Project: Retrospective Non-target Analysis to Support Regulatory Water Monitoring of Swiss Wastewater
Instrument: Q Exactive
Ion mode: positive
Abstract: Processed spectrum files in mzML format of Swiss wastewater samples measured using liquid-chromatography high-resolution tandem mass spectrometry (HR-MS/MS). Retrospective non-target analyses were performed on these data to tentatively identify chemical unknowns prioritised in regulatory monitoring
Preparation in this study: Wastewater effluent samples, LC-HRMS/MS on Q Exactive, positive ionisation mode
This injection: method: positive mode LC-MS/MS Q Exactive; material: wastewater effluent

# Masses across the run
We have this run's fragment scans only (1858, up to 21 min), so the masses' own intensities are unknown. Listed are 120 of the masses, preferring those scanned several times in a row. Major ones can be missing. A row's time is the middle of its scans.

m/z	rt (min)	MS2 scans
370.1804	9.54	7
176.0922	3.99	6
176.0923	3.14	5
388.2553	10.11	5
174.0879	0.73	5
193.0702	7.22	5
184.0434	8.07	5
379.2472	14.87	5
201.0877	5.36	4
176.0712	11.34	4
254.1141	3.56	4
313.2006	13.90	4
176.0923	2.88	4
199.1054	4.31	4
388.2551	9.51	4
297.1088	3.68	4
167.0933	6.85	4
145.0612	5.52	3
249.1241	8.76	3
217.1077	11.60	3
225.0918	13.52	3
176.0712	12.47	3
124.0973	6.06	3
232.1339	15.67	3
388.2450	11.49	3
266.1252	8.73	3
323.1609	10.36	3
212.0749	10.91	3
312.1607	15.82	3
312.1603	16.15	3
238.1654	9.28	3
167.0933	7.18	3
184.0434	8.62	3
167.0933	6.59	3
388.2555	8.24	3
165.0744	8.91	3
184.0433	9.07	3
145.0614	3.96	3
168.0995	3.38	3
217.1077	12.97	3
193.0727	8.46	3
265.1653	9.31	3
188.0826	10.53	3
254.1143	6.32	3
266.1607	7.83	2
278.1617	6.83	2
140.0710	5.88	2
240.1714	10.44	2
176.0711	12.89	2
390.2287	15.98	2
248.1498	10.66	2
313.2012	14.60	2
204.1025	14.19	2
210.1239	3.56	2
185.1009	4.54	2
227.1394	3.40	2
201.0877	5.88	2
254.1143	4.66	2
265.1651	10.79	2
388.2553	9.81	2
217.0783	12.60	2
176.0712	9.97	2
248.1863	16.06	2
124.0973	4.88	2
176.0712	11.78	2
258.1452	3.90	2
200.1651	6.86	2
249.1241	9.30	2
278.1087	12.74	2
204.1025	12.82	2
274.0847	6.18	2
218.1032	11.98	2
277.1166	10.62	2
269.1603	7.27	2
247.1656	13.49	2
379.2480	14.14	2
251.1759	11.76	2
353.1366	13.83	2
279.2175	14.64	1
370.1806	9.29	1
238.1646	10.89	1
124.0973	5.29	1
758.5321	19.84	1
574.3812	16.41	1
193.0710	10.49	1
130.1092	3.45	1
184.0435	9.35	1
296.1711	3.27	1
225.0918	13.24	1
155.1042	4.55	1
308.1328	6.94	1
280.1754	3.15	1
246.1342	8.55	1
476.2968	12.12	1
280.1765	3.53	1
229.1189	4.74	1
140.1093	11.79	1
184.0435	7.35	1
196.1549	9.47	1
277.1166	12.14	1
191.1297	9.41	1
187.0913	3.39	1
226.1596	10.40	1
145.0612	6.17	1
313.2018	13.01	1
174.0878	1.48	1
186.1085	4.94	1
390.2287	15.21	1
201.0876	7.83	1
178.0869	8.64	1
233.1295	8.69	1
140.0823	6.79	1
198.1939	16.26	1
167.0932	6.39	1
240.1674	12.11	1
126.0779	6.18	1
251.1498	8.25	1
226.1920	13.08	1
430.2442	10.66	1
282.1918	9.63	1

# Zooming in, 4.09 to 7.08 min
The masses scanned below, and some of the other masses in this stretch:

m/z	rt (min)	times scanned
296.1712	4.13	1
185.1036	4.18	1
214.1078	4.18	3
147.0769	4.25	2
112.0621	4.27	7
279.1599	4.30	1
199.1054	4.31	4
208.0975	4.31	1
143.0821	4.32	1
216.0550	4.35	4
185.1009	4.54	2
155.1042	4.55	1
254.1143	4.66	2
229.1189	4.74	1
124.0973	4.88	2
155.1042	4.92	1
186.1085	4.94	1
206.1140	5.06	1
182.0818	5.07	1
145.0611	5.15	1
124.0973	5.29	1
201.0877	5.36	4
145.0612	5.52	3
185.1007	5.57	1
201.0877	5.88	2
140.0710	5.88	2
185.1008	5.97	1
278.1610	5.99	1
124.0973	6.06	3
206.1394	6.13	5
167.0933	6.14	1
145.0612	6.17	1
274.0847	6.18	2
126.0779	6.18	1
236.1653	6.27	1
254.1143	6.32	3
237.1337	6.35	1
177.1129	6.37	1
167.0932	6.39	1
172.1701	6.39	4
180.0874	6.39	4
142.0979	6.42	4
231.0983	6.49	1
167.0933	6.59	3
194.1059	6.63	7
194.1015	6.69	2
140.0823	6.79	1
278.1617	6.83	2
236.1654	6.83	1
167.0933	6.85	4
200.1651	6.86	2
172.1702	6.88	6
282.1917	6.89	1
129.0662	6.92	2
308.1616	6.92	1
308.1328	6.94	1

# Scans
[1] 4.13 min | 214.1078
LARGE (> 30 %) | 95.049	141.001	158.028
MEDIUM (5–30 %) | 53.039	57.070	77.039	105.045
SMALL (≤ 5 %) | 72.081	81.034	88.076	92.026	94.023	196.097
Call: Ion formula probably C10H16NO4+. The call may need more than this one scan. Much of the strong signal is not assigned to this ion.

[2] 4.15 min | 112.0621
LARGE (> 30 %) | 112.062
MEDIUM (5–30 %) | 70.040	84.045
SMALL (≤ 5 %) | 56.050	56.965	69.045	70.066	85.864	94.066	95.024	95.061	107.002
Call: The ion is C3H6N5+.

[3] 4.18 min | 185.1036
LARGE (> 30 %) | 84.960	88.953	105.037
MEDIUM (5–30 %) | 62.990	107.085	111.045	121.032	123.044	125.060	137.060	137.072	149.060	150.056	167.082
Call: Ion formula probably C7H13N4O2+. The call may need more than this one scan. Much of the strong signal is not assigned to this ion.

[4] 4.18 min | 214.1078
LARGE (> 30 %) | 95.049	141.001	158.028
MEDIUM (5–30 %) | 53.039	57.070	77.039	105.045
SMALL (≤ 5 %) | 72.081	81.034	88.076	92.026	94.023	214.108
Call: Ion formula probably C10H16NO4+. The call may need more than this one scan. Much of the strong signal is not assigned to this ion.

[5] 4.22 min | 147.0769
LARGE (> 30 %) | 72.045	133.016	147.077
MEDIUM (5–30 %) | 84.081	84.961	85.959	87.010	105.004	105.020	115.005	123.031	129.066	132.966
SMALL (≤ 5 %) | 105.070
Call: Likely formula C5H10N2O3 ([M+H]+, ion C5H11N2O3+).

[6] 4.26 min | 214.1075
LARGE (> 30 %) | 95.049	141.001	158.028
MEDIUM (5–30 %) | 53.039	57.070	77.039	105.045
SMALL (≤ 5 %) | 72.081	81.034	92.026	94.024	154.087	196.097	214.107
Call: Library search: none. Formula: undetermined. Fragments with one fitting formula: 105.045 C6H5N2+, 95.049 C6H7O+, 77.039 C6H5+, 57.070 C4H9+, 53.039 C4H5+.

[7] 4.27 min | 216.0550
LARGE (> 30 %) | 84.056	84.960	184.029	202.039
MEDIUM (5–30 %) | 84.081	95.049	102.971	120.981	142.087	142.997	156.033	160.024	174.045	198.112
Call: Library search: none. Formula: undetermined. Precursor loses CH4O to 184.029. Fragments with one fitting formula: 142.087 C7H12NO2+, 95.049 C6H7O+, 84.081 C5H10N+, 84.056 C3H6N3+.

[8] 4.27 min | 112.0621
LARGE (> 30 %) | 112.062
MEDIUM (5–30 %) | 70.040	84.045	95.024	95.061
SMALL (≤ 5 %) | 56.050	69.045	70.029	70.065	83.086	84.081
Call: The ion is C3H6N5+.

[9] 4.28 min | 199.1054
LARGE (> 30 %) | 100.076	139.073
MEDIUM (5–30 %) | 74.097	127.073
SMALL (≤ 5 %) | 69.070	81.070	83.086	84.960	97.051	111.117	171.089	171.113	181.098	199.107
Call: Likely formula C9H14N2O3 ([M+H]+, ion C9H15N2O3+). Much of the strong signal is not assigned to this ion.

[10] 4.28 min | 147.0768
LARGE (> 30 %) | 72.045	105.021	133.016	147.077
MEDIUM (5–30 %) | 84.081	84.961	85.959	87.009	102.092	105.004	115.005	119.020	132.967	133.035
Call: Likely formula C5H10N2O3 ([M+H]+, ion C5H11N2O3+).

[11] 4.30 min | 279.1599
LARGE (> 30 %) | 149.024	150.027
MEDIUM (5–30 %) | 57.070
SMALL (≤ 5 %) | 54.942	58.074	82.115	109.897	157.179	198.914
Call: Likely formula C16H22O4 ([M+H]+, ion C16H23O4+). Likely class: Benzene and substituted derivatives.
Peaks:
m/z 149.024 C8H5O3+
m/z 57.070 C4H9+

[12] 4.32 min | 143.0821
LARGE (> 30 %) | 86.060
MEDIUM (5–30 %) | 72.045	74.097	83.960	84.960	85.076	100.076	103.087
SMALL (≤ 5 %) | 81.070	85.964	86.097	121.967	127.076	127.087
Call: The ion is C6H11N2O2+.
Peaks:
m/z 100.076 C5H10NO+
m/z 86.060 C4H8NO+
m/z 85.076 C4H9N2+
m/z 72.045 C3H6NO+

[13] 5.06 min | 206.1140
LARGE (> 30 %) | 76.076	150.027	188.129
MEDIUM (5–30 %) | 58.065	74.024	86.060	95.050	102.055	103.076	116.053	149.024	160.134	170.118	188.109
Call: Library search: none. Formula: undetermined. Fragments with one fitting formula: 170.118 C9H16NO2+, 103.076 C5H11O2+, 102.055 C4H8NO2+, 95.050 C6H7O+, 86.060 C4H8NO+, 76.076 C3H10NO+, 74.024 C2H4NO2+, 58.065 C3H8N+.

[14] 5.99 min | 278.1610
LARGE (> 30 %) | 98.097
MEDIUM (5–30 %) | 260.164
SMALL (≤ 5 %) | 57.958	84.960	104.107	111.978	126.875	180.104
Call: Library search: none. Candidate ion formulas, none certain: C12H24NO6+ 0.33. Precursor loses C6H12O6 to 98.097. Fragments with one fitting formula: 98.097 C6H12N+.

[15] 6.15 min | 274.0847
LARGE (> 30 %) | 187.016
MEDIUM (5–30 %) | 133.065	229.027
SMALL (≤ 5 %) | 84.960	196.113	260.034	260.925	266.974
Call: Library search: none. Candidate ion formulas, none certain: C11H17NO5P+ 0.59. If right, neutral C11H16NO5P, [M+H]+. Under C11H17NO5P+: fragments: 229.027 C9H10O5P+, 187.016 C7H8O4P+, 133.065 C9H9O+. Precursor loses C2H7N to 229.027.

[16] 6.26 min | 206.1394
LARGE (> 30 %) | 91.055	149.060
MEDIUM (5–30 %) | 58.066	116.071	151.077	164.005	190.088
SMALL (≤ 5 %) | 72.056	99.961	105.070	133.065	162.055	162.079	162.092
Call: Ion formula probably C9H20NO4+.
Peaks:
m/z 116.071 C5H10NO2+
m/z 91.055 C7H7+
m/z 58.066 C3H8N+

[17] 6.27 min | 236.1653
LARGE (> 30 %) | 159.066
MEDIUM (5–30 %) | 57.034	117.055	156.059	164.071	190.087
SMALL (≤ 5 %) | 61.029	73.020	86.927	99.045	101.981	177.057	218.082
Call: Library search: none. Formula: undetermined. Fragments with one fitting formula: 57.034 C3H5O+.

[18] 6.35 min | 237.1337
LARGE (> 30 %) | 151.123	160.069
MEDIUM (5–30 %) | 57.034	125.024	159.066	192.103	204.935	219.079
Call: Ion formula probably C10H21O6+. A better scan would help confirm this.

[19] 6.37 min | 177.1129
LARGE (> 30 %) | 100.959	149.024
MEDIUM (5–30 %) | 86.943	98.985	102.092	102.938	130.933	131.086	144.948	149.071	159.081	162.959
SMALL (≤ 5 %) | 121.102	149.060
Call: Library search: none. Formula: undetermined. Fragments with one fitting formula: 102.092 C5H12NO+.

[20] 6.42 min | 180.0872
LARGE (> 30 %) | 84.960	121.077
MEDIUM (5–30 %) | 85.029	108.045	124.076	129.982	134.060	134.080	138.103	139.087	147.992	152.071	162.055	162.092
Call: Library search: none. Formula: undetermined.

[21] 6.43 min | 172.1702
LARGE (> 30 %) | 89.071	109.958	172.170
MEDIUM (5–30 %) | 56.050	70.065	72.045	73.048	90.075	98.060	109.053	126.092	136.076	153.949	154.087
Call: Ion formula probably C10H22NO+. Much of the strong signal is not assigned to this ion.

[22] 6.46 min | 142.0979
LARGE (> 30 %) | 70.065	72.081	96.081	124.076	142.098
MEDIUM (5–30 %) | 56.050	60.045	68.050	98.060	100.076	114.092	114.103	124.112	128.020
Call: Likely formula C6H11N3O ([M+H]+, ion C6H12N3O+).
Peaks:
m/z 142.098 precursor
m/z 114.103 C5H12N3+
m/z 100.076 C5H10NO+
m/z 98.060 C5H8NO+
m/z 72.081 C4H10N+
m/z 70.065 C4H8N+
m/z 68.050 C4H6N+
m/z 60.045 C2H6NO+
m/z 56.050 C3H6N+

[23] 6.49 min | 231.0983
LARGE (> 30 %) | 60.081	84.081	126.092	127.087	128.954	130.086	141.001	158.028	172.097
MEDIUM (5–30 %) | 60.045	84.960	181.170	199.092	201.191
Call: The ion is C9H15N2O5+. A better scan would help confirm this.
Peaks:
m/z 172.097 C8H14NO3+
m/z 130.086 C6H12NO2+
m/z 127.087 C6H11N2O+
m/z 126.092 C7H12NO+
m/z 84.081 C5H10N+
m/z 60.081 C3H10N+
m/z 60.045 C2H6NO+

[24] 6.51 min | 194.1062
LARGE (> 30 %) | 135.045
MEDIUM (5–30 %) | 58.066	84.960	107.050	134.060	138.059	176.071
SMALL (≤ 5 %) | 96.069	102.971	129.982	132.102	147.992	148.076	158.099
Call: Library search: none. Formula: undetermined. Fragments with one fitting formula: 58.066 C3H8N+.

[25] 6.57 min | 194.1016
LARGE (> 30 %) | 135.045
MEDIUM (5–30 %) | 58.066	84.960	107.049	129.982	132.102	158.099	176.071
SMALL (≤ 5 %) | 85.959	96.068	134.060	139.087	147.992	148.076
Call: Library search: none. Formula: undetermined. Fragments with one fitting formula: 132.102 C6H14NO2+, 58.066 C3H8N+.

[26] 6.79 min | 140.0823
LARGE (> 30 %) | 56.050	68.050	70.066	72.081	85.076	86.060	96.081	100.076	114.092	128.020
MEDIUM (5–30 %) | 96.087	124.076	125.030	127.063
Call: The ion is C6H10N3O+.
Peaks:
m/z 100.076 C5H10NO+
m/z 86.060 C4H8NO+
m/z 85.076 C4H9N2+
m/z 72.081 C4H10N+
m/z 70.066 C4H8N+
m/z 68.050 C4H6N+
m/z 56.050 C3H6N+

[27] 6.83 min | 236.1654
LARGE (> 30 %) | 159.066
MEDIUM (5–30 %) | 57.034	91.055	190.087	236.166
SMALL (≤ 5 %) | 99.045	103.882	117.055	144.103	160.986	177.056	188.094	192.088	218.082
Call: Ion formula probably C14H22NO2+. Much of the strong signal is not assigned to this ion.

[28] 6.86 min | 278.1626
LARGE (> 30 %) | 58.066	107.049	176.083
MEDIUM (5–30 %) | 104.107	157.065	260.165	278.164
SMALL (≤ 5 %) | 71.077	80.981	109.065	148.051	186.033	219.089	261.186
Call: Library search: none. Formula: undetermined. Fragments with one fitting formula: 104.107 C5H14NO+, 58.066 C3H8N+.

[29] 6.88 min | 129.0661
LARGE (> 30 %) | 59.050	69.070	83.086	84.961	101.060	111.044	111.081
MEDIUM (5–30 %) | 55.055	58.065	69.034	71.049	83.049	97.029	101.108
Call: The ion is C5H9N2O2+.

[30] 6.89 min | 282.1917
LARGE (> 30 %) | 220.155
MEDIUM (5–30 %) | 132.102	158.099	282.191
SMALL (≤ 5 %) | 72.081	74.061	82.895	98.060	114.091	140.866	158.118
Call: Tentatively 2-[2-[bis[2-(2-hydroxyethoxy)ethyl]amino]ethoxy]ethanol, OCCOCCN(CCOCCO)CCOCCO (C12H27NO6, [M+H]+).
Possible structures for C12H27NO6 [M+H]+ (probability):
2-[2-[bis[2-(2-hydroxyethoxy)ethyl]amino]ethoxy]ethanol, OCCOCCN(CCOCCO)CCOCCO, p=0.59
1-[1-[bis[1-(1-hydroxyethoxy)ethyl]amino]ethoxy]ethanol, CC(O)OC(C)N(C(C)OC(C)O)C(C)OC(C)O, p=0.06
something else, p=0.35
Peaks:
m/z 282.191 precursor
m/z 220.155 C10H22NO4+
m/z 132.102 C6H14NO2+
m/z 114.091 C6H12NO+
m/z 98.060 C5H8NO+

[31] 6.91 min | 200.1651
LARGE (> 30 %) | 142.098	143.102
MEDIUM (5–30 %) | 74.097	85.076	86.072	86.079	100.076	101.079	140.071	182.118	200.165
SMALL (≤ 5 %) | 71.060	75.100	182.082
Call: Ion formula probably C11H22NO2+. The call may need more than this one scan. Much of the strong signal is not assigned to this ion.

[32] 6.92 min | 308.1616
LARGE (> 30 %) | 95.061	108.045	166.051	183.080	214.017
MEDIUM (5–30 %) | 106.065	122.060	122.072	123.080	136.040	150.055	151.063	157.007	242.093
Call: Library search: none. Formula: undetermined. Fragments with one fitting formula: 150.055 C8H8NO2+, 122.072 C6H8N3+, 122.060 C7H8NO+, 108.045 C6H6NO+, 106.065 C7H8N+, 95.061 C5H7N2+.

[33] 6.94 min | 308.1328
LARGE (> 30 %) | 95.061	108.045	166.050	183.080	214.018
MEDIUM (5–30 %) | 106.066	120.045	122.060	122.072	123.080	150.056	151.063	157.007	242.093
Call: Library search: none. Formula: undetermined. Fragments with one fitting formula: 122.072 C6H8N3+, 122.060 C7H8NO+, 108.045 C6H6NO+, 106.066 C7H8N+, 95.061 C5H7N2+.

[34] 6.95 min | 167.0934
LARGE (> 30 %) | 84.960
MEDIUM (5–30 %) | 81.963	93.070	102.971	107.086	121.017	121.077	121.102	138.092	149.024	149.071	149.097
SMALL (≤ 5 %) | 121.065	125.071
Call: Ion formula probably C7H11N4O+. A better scan would help confirm this. Much of the strong signal is not assigned to this ion.

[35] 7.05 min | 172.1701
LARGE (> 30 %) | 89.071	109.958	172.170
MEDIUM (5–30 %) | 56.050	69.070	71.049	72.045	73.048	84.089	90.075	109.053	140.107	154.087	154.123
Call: Ion formula probably C10H22NO+.

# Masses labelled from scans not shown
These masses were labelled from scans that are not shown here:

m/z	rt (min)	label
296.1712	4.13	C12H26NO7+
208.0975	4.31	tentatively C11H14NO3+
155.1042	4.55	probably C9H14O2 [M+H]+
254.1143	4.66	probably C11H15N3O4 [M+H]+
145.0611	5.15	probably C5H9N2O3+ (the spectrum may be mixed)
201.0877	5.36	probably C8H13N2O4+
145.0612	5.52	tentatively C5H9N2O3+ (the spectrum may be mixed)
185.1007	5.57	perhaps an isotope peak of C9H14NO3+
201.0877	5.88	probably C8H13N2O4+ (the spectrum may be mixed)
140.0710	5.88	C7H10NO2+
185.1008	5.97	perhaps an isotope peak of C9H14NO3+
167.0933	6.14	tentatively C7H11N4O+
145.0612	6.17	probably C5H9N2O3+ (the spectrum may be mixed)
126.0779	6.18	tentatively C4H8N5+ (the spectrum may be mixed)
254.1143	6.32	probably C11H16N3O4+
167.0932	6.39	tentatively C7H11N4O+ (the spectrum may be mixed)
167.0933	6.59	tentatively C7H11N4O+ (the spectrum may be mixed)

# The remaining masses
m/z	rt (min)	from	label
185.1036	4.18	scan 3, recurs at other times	tentatively C7H13N4O2+ (the spectrum may be mixed) (perhaps background, or a peak's tail)
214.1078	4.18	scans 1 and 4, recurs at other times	tentatively C10H16NO4+ (the spectrum may be mixed) (perhaps background, or a peak's tail)
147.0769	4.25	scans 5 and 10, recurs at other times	probably C5H10N2O3 [M+H]+ (perhaps background, or a peak's tail)
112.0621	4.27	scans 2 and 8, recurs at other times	probably C3H6N5+ (perhaps background, or a peak's tail)
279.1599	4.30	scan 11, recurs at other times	probably C16H22O4 [M+H]+ (perhaps background, or a peak's tail)
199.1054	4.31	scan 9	probably C9H14N2O3 [M+H]+ (the spectrum may be mixed)
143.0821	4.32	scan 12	C6H11N2O2+
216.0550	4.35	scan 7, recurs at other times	unassigned (perhaps background, or a peak's tail)
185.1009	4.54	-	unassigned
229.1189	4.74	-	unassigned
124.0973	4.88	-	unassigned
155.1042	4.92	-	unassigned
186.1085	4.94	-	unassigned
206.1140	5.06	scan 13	unassigned
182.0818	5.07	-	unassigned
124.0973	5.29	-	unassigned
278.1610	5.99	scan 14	unassigned
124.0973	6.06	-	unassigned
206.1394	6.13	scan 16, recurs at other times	tentatively C9H20NO4+ (perhaps background, or a peak's tail)
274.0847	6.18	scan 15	unassigned
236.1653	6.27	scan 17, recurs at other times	unassigned (perhaps background, or a peak's tail)
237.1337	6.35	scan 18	tentatively C10H21O6+
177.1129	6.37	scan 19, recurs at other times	unassigned (perhaps background, or a peak's tail)
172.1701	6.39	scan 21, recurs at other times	tentatively C10H22NO+ (the spectrum may be mixed) (perhaps background, or a peak's tail)
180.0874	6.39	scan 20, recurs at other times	unassigned (perhaps background, or a peak's tail)
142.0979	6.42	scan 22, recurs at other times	probably C6H11N3O [M+H]+ (perhaps background, or a peak's tail)
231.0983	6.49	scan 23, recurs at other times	probably C9H15N2O5+ (perhaps background, or a peak's tail)
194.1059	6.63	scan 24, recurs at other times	unassigned (perhaps background, or a peak's tail)
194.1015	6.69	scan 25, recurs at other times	unassigned (perhaps background, or a peak's tail)
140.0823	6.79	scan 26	C6H10N3O+
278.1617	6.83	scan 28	unassigned
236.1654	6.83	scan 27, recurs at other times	tentatively C14H22NO2+ (the spectrum may be mixed) (perhaps background, or a peak's tail)
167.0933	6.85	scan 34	tentatively C7H11N4O+ (the spectrum may be mixed)
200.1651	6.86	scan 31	tentatively C11H22NO2+ (the spectrum may be mixed)
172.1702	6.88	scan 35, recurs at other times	tentatively C10H22NO+ (perhaps background, or a peak's tail)
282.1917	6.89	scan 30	tentatively 2-[2-[bis[2-(2-hydroxyethoxy)ethyl]amino]ethoxy]ethanol, C12H27NO6 [M+H]+, usually a lab contaminant
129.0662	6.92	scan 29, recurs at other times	probably C5H9N2O2+ (perhaps background, or a peak's tail)
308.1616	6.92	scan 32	unassigned
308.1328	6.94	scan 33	unassigned